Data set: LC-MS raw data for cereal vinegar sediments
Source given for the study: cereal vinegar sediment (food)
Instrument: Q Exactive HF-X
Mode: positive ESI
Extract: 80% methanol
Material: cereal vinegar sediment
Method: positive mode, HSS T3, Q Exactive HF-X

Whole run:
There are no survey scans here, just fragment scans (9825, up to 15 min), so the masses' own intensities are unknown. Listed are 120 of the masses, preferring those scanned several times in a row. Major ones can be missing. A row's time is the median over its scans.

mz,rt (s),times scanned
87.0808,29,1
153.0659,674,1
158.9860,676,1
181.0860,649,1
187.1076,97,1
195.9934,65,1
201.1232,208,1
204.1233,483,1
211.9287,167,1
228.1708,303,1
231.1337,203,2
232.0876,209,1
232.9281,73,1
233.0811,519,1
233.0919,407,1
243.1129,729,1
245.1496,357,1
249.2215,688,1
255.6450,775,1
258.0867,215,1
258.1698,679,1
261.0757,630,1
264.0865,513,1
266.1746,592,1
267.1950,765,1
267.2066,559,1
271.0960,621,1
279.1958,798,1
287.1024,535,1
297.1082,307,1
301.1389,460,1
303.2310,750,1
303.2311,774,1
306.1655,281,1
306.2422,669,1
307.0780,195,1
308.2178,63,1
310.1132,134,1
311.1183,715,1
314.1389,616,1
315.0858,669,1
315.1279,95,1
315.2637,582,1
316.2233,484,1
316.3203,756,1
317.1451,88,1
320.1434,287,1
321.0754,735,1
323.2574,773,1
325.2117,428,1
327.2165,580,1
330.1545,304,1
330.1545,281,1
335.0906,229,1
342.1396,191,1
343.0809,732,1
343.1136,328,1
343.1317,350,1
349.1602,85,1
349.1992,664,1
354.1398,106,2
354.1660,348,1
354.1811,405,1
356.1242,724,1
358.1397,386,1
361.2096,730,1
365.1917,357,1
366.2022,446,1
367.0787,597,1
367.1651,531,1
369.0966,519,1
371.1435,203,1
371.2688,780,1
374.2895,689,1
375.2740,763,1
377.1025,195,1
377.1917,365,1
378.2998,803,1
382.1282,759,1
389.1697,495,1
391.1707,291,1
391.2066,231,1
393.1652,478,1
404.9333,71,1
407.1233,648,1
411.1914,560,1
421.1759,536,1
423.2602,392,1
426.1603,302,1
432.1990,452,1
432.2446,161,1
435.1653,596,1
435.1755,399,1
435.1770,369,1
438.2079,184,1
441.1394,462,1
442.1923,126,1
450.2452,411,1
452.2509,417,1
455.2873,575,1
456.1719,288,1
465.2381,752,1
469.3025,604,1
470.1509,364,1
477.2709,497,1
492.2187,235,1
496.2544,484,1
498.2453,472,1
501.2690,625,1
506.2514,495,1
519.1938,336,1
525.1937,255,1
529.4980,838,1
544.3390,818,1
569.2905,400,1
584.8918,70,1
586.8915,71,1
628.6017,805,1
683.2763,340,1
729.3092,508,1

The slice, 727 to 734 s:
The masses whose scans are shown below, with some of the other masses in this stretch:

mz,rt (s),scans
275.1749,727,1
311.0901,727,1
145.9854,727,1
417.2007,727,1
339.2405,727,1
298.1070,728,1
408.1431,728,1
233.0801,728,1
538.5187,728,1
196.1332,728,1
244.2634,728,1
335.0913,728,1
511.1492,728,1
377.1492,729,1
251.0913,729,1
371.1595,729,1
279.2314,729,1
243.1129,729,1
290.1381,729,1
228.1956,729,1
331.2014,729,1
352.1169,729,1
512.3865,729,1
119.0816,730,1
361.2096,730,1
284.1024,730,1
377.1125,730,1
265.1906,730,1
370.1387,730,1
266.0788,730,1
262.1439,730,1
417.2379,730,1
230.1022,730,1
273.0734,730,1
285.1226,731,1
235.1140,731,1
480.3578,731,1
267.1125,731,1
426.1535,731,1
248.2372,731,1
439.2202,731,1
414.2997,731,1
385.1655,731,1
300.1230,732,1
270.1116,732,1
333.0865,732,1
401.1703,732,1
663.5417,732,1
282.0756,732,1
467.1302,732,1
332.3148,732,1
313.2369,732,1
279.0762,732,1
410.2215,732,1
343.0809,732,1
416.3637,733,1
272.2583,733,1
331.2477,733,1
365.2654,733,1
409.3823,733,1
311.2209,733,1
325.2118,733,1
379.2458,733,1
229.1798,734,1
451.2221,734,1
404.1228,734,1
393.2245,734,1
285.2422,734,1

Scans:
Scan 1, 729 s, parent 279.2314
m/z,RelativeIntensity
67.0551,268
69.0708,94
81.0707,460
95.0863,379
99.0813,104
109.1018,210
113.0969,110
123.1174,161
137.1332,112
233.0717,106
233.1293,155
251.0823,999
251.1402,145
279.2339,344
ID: Composition C18H31O2+; not identified further.
Peak formulas, by exact mass:
- 279.2339 = precursor
- 137.1332 = C10H17+
- 123.1174 = C9H15+
- 113.0969 = C7H13O+
- 109.1018 = C8H13+
- 99.0813 = C6H11O+
- 95.0863 = C7H11+
- 81.0707 = C6H9+
- 69.0708 = C5H9+
- 67.0551 = C5H7+

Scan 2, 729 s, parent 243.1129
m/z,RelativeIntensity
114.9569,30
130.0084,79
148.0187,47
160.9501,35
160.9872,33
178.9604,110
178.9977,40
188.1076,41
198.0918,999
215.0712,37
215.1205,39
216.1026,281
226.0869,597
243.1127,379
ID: Composition C14H15N2O2+; not identified further.
Peak formulas, by exact mass:
- 243.1127 = precursor
- 226.0869 = C14H12NO2+ (NH3 lost)
- 216.1026 = C13H14NO2+ (HCN lost)
- 198.0918 = C13H12NO+ (CH3NO lost)
- 188.1076 = C12H14NO+ (C2HNO lost)

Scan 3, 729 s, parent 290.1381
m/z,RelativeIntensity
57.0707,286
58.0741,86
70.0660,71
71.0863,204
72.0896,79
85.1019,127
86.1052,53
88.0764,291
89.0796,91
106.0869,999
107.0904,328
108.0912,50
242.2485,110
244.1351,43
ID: Best ion formula, uncertain: C16H20NO4+.
Peak formulas, by exact mass:
- 244.1351 = C15H18NO2+ (CH2O2 lost)
- 106.0869 = C4H12NO2+
- 88.0764 = C4H10NO+
- 85.1019 = C6H13+
- 71.0863 = C5H11+
- 70.0660 = C4H8N+
- 57.0707 = C4H9+

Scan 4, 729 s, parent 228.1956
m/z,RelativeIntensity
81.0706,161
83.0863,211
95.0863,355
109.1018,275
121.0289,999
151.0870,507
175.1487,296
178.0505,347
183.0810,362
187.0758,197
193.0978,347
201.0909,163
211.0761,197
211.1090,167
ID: Composition C13H26NO2+; not identified further.

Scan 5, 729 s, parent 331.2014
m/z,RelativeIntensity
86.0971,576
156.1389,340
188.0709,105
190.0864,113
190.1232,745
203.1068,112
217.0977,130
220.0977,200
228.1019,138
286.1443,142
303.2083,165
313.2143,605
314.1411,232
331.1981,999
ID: Mass differences fit CO to 303.2083, C2H7N to 286.1443. Small ions: 156.1389 C9H18NO+, 86.0971 C5H12N+. Commonly read as 86.0971 (leucine or isoleucine immonium), though other structures fit.

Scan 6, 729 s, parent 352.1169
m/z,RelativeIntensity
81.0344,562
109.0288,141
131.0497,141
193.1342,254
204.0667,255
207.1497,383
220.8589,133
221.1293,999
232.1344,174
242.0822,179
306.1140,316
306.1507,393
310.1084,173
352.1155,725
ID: Best ion formula, uncertain: C20H18NO5+. This scan alone may not settle the call.

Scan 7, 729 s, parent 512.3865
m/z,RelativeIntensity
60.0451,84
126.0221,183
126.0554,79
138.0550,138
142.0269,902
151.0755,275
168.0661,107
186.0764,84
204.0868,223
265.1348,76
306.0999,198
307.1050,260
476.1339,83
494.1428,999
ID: Small ions: 168.0661 C8H10NO3+, 126.0554 C6H8NO2+, 60.0451 C2H6NO+.

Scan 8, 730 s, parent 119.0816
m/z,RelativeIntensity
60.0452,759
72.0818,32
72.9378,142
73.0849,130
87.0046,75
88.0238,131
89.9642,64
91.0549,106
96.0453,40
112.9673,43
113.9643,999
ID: Best ion formula, uncertain: C4H11N2O2+. The call may need more than this one scan. Some main peaks are unassigned, so the spectrum may be mixed.

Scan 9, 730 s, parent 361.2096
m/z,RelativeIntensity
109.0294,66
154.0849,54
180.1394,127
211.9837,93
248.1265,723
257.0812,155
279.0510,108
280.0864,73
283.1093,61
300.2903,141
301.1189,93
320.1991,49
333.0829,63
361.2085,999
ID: Small ions: 109.0294 C6H5O2+.

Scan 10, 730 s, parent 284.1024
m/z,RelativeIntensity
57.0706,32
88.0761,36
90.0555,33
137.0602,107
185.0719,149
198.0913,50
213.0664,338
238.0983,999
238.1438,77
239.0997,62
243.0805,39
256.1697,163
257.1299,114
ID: Tentatively 2-(9H-pyrido[3,4-b]indole-3-carbonylamino)propanoic acid, CC(NC(=O)c1cc2c(cn1)[nH]c1ccccc12)C(=O)O or a related isomer (C15H13N3O3, [M+H]+).
Ranked candidates for C15H13N3O3 [M+H]+:
- 2-(9H-pyrido[3,4-b]indole-3-carbonylamino)propanoic acid, CC(NC(=O)c1cc2c(cn1)[nH]c1ccccc12)C(=O)O: 29%
- other: 71%
Peak formulas, by exact mass:
- 238.0983 = C14H12N3O+ (CH2O2 lost)
- 213.0664 = C12H9N2O2+ (C3H5NO lost)
- 198.0913 = C13H12NO+ (C2H2N2O2 lost)
- 185.0719 = C11H9N2O+ (C4H5NO2 lost)
- 137.0602 = C8H9O2+

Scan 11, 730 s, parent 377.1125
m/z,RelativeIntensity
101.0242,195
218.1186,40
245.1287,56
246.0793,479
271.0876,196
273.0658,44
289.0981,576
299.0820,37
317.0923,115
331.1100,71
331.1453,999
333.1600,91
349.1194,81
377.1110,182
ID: Mass differences fit C2H4O2 to 317.0923. Small ions: 101.0242 C4H5O3+.

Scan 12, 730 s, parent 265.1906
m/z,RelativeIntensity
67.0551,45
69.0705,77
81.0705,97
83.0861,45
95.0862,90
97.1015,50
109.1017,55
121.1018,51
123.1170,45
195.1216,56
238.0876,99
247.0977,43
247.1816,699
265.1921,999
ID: Composition C15H25N2O2+; not identified further.
Peak formulas, by exact mass:
- 265.1921 = precursor
- 247.1816 = C15H23N2O+ (H2O lost)
- 123.1170 = C9H15+
- 121.1018 = C9H13+
- 109.1017 = C8H13+
- 97.1015 = C7H13+
- 95.0862 = C7H11+
- 83.0861 = C6H11+
- 81.0705 = C6H9+
- 69.0705 = C5H9+
- 67.0551 = C5H7+

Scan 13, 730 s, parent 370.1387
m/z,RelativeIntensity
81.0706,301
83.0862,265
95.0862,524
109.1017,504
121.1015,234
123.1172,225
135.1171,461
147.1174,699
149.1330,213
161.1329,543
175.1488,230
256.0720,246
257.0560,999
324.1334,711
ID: Small ions: 161.1329 C12H17+, 149.1330 C11H17+, 147.1174 C11H15+, 135.1171 C10H15+, 123.1172 C9H15+, 121.1015 C9H13+, 109.1017 C8H13+, 95.0862 C7H11+, 83.0862 C6H11+, 81.0706 C6H9+.

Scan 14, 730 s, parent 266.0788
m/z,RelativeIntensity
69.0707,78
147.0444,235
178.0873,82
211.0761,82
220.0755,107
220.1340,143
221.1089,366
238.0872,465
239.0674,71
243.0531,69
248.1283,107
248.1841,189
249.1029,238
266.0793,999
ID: Composition C14H13NNaO3+; not identified further. This ion alone may not settle the call.

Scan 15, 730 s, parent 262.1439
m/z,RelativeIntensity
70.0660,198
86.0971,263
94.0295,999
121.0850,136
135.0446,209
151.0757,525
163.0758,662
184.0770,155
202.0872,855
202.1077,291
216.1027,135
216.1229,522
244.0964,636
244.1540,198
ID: Composition C15H20NO3+; not identified further.
Peak formulas, by exact mass:
- 216.1027 = C13H14NO2+ (C2H6O lost)
- 202.0872 = C12H12NO2+ (C3H8O lost)
- 184.0770 = C12H10NO+
- 163.0758 = C10H11O2+ (C5H9NO lost)
- 151.0757 = C9H11O2+
- 135.0446 = C8H7O2+
- 94.0295 = C5H4NO+
- 86.0971 = C5H12N+
- 70.0660 = C4H8N+

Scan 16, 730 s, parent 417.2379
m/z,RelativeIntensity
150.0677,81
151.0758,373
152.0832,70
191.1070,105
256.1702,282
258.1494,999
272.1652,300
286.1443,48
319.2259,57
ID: Candidate ion formulas, none certain: C23H33N2O5+, score 0.55. Top candidate: [M+H]+ of C23H32N2O5. Assuming C23H33N2O5+: assigned ions: 286.1443 C17H20NO3+, 272.1652 C17H22NO2+, 258.1494 C16H20NO2+, 256.1702 C17H22NO+, 191.1070 C12H15O2+, 151.0758 C9H11O2+.

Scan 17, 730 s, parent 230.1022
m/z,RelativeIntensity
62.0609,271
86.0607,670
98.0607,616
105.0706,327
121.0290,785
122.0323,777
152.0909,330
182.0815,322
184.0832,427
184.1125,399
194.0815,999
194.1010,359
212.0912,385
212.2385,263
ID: Composition C10H16NO5+; not identified further.
Peak formulas, by exact mass:
- 194.0815 = C10H12NO3+ (2 H2O lost)
- 182.0815 = C9H12NO3+ (CH4O2 lost)
- 121.0290 = C7H5O2+
- 105.0706 = C8H9+
- 98.0607 = C5H8NO+
- 86.0607 = C4H8NO+
- 62.0609 = C2H8NO+

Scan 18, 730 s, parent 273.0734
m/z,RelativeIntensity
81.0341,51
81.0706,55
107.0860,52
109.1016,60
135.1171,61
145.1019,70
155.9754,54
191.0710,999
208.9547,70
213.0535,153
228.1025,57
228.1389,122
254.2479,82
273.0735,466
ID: C13H14NaO5+; most likely C13H14O5 as [M+Na]+. No structure assigned.
Peak formulas, by exact mass:
- 273.0735 = precursor
- 213.0535 = C11H10NaO3+ (C2H4O2 lost)
- 191.0710 = C11H11O3+ (C2H3NaO2 lost)
- 145.1019 = C11H13+
- 107.0860 = C8H11+
- 81.0706 = C6H9+
- 81.0341 = C5H5O+

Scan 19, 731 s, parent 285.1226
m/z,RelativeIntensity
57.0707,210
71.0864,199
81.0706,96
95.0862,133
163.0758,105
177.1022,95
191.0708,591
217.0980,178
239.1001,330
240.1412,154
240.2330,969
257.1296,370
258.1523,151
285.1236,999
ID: Mass differences fit CO to 257.1296. Small ions: 95.0862 C7H11+, 81.0706 C6H9+, 71.0864 C5H11+, 57.0707 C4H9+.

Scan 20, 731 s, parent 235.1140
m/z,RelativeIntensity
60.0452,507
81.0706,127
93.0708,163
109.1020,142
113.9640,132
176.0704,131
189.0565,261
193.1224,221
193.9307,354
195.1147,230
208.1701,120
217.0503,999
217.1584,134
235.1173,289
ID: Small ions: 109.1020 C8H13+, 81.0706 C6H9+.

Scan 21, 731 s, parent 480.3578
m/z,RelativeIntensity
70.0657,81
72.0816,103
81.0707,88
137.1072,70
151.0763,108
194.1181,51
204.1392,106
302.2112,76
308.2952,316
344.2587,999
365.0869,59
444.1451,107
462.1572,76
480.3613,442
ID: Small ions: 151.0763 C9H11O2+, 81.0707 C6H9+, 72.0816 C4H10N+, 70.0657 C4H8N+. Candidate ion formulas, none certain: C30H46N3O2+, score 0.31.

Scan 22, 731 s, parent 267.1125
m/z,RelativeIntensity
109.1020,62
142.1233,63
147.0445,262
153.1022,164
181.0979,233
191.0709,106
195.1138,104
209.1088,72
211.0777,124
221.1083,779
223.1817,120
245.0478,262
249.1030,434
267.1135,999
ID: Reads as calcium adduct ion (CaC10H22NO3Na+).

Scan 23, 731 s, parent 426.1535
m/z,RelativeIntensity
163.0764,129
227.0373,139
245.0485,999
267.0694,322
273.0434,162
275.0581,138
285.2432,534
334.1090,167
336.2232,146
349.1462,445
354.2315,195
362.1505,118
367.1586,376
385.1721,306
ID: Unknown.

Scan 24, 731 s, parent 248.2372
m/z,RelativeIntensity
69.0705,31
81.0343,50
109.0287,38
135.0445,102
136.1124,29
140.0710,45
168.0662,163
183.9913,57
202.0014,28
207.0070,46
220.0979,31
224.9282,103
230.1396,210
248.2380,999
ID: Best ion formula, uncertain: C17H30N+.

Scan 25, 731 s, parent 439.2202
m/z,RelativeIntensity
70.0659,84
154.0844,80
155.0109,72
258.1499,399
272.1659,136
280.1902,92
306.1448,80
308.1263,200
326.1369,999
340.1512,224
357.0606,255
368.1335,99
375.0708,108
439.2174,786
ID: Small ions: 70.0659 C4H8N+.

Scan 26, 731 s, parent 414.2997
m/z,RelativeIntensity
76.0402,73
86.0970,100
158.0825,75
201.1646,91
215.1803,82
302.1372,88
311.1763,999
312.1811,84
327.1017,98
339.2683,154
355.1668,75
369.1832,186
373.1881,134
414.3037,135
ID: Mass differences fit C2H5NO2 to 339.2683. Small ions: 158.0825 C7H12NO3+, 86.0970 C5H12N+, 76.0402 C2H6NO2+.

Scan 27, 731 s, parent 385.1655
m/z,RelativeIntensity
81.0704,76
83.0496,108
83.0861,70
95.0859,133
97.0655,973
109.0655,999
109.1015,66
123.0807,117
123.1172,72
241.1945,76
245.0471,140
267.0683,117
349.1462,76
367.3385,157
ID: Small ions: 123.1172 C9H15+, 109.1015 C8H13+, 109.0655 C7H9O+, 97.0655 C6H9O+, 95.0859 C7H11+, 83.0861 C6H11+, 83.0496 C5H7O+, 81.0704 C6H9+. Candidate ion formulas, none certain: C23H21N4O2+, score 0.34.

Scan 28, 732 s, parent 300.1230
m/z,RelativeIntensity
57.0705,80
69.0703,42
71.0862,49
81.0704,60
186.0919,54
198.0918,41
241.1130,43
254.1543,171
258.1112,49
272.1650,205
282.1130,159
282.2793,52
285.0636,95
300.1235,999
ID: Best ion formula, uncertain: C17H18NO4+.

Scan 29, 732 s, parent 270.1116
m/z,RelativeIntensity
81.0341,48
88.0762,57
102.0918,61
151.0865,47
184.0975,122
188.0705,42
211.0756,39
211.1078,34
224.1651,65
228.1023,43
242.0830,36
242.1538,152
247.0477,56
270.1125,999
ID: Best ion formula, uncertain: C16H16NO3+. This scan alone may not settle the call.

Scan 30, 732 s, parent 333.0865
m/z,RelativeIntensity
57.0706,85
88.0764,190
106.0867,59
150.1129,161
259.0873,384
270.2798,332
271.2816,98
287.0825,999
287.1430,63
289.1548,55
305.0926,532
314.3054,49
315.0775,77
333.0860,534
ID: Mass differences fit CO to 305.0926, CH2O2 to 287.0825, C2H2O3 to 259.0873. Candidate ion formulas, none certain: C19H13N2O4+, score 0.75; C11H17N4O6S+, score 0.21. Top candidate: [M+H]+ of C19H12N2O4. Assuming C19H13N2O4+: fragments: 315.0775 C19H11N2O3+, 305.0926 C18H13N2O3+, 287.0825 C18H11N2O2+, 259.0873 C17H11N2O+.

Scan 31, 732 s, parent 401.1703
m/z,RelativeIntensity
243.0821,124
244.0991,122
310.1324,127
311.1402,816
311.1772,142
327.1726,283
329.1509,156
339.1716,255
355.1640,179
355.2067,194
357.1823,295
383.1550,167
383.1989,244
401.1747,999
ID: Mass differences fit CO2 to 357.1823, C2H2O3 to 327.1726. Candidate ion formulas, none certain: C21H25N2O6+, score 0.86. Top candidate: [M+H]+ of C21H24N2O6. Assuming C21H25N2O6+: fragments: 357.1823 C20H25N2O4+, 339.1716 C20H23N2O3+, 329.1509 C18H21N2O4+, 327.1726 C19H23N2O3+, 311.1772 C19H23N2O2+, 311.1402 C18H19N2O3+, 243.0821 C18H11O+.

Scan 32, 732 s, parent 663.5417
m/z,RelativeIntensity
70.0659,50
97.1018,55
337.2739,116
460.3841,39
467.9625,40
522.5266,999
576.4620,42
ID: Tentatively the lipid PE-Cer 34:0;O2 (C36H75N2O6P, [M+H]+).
Peak formulas, by exact mass:
- 522.5266 = C34H68NO2+
- 337.2739 = C21H37O3+
- 97.1018 = C7H13+
- 70.0659 = C4H8N+

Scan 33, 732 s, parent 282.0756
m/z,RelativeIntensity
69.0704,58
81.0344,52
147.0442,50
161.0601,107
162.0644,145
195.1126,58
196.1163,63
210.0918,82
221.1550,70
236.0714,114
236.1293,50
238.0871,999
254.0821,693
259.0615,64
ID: C16H12NO4+; most likely C16H11NO4 as [M+H]+. No structure assigned.
Peak formulas, by exact mass:
- 254.0821 = C15H12NO3+ (CO lost)
- 238.0871 = C15H12NO2+ (CO2 lost)
- 236.0714 = C15H10NO2+ (CH2O2 lost)
- 210.0918 = C14H12NO+ (C2O3 lost)
- 161.0601 = C10H9O2+
- 147.0442 = C9H7O2+
- 81.0344 = C5H5O+

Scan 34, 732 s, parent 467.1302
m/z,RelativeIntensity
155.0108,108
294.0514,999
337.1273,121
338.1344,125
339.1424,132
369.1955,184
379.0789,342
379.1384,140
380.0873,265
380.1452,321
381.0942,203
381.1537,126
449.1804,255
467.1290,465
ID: No annotation.

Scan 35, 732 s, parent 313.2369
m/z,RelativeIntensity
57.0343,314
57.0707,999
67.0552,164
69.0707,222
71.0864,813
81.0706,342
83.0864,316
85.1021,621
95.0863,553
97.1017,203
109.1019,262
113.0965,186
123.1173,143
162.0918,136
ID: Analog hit: MG 14:0 | [M+H-H2O]+ | delta +27.9949 | +CO. (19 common, 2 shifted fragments) That gives C18H33O4+. The link is tentative.
Peak formulas, by exact mass:
- 123.1173 = C9H15+
- 113.0965 = C7H13O+
- 109.1019 = C8H13+
- 97.1017 = C7H13+
- 95.0863 = C7H11+
- 85.1021 = C6H13+
- 83.0864 = C6H11+
- 81.0706 = C6H9+
- 71.0864 = C5H11+
- 69.0707 = C5H9+
- 67.0552 = C5H7+
- 57.0707 = C4H9+
- 57.0343 = C3H5O+

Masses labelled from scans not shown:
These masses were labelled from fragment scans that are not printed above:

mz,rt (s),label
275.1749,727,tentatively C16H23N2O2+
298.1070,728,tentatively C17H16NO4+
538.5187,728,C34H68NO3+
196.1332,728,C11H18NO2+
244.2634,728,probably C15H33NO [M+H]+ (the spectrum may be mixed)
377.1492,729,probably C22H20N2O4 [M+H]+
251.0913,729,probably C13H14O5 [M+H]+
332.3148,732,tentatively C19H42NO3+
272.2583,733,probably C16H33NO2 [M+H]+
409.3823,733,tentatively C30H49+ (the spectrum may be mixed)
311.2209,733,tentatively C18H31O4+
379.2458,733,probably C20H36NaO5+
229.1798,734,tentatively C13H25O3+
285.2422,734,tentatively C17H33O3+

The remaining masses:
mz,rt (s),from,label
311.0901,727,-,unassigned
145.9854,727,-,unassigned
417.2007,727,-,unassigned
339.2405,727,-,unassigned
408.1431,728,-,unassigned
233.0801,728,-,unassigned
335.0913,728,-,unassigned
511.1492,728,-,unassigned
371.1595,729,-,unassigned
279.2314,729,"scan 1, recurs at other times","C18H31O2+ (perhaps background, or a peak's tail)"
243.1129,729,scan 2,C14H15N2O2+
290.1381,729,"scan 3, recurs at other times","tentatively C16H20NO4+ (perhaps background, or a peak's tail)"
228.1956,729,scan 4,probably C13H26NO2+
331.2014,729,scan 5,unassigned
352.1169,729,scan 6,tentatively C20H18NO5+
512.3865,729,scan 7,unassigned
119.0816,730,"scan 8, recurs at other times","tentatively C4H11N2O2+ (the spectrum may be mixed) (perhaps background, or a peak's tail)"
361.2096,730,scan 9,unassigned
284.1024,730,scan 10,"tentatively 2-(9H-pyrido[3,4-b]indole-3-carbonylamino)propanoic acid or an isomer, C15H13N3O3 [M+H]+"
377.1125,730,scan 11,unassigned
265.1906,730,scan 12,C15H25N2O2+
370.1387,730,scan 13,unassigned
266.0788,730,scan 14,probably C14H13NNaO3+
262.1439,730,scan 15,C15H20NO3+
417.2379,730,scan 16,unassigned
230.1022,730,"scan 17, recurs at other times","C10H16NO5+ (perhaps background, or a peak's tail)"
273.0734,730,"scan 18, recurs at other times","probably C13H14O5 [M+Na]+ (perhaps background, or a peak's tail)"
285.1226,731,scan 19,unassigned
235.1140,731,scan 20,unassigned
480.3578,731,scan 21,unassigned
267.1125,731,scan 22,probably a calcium adduct ion
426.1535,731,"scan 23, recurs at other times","unassigned (perhaps background, or a peak's tail)"
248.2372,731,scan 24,tentatively C17H30N+
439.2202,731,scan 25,unassigned
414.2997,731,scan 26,unassigned
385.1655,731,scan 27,unassigned
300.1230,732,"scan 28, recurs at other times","tentatively C17H18NO4+ (perhaps background, or a peak's tail)"
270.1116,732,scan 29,tentatively C16H16NO3+
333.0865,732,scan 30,unassigned
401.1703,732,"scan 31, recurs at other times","unassigned (perhaps background, or a peak's tail)"
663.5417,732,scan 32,"tentatively PE-Cer 34:0;O2, C36H75N2O6P [M+H]+"
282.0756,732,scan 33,probably C16H11NO4 [M+H]+
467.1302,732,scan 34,unassigned
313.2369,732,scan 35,C18H33O4+
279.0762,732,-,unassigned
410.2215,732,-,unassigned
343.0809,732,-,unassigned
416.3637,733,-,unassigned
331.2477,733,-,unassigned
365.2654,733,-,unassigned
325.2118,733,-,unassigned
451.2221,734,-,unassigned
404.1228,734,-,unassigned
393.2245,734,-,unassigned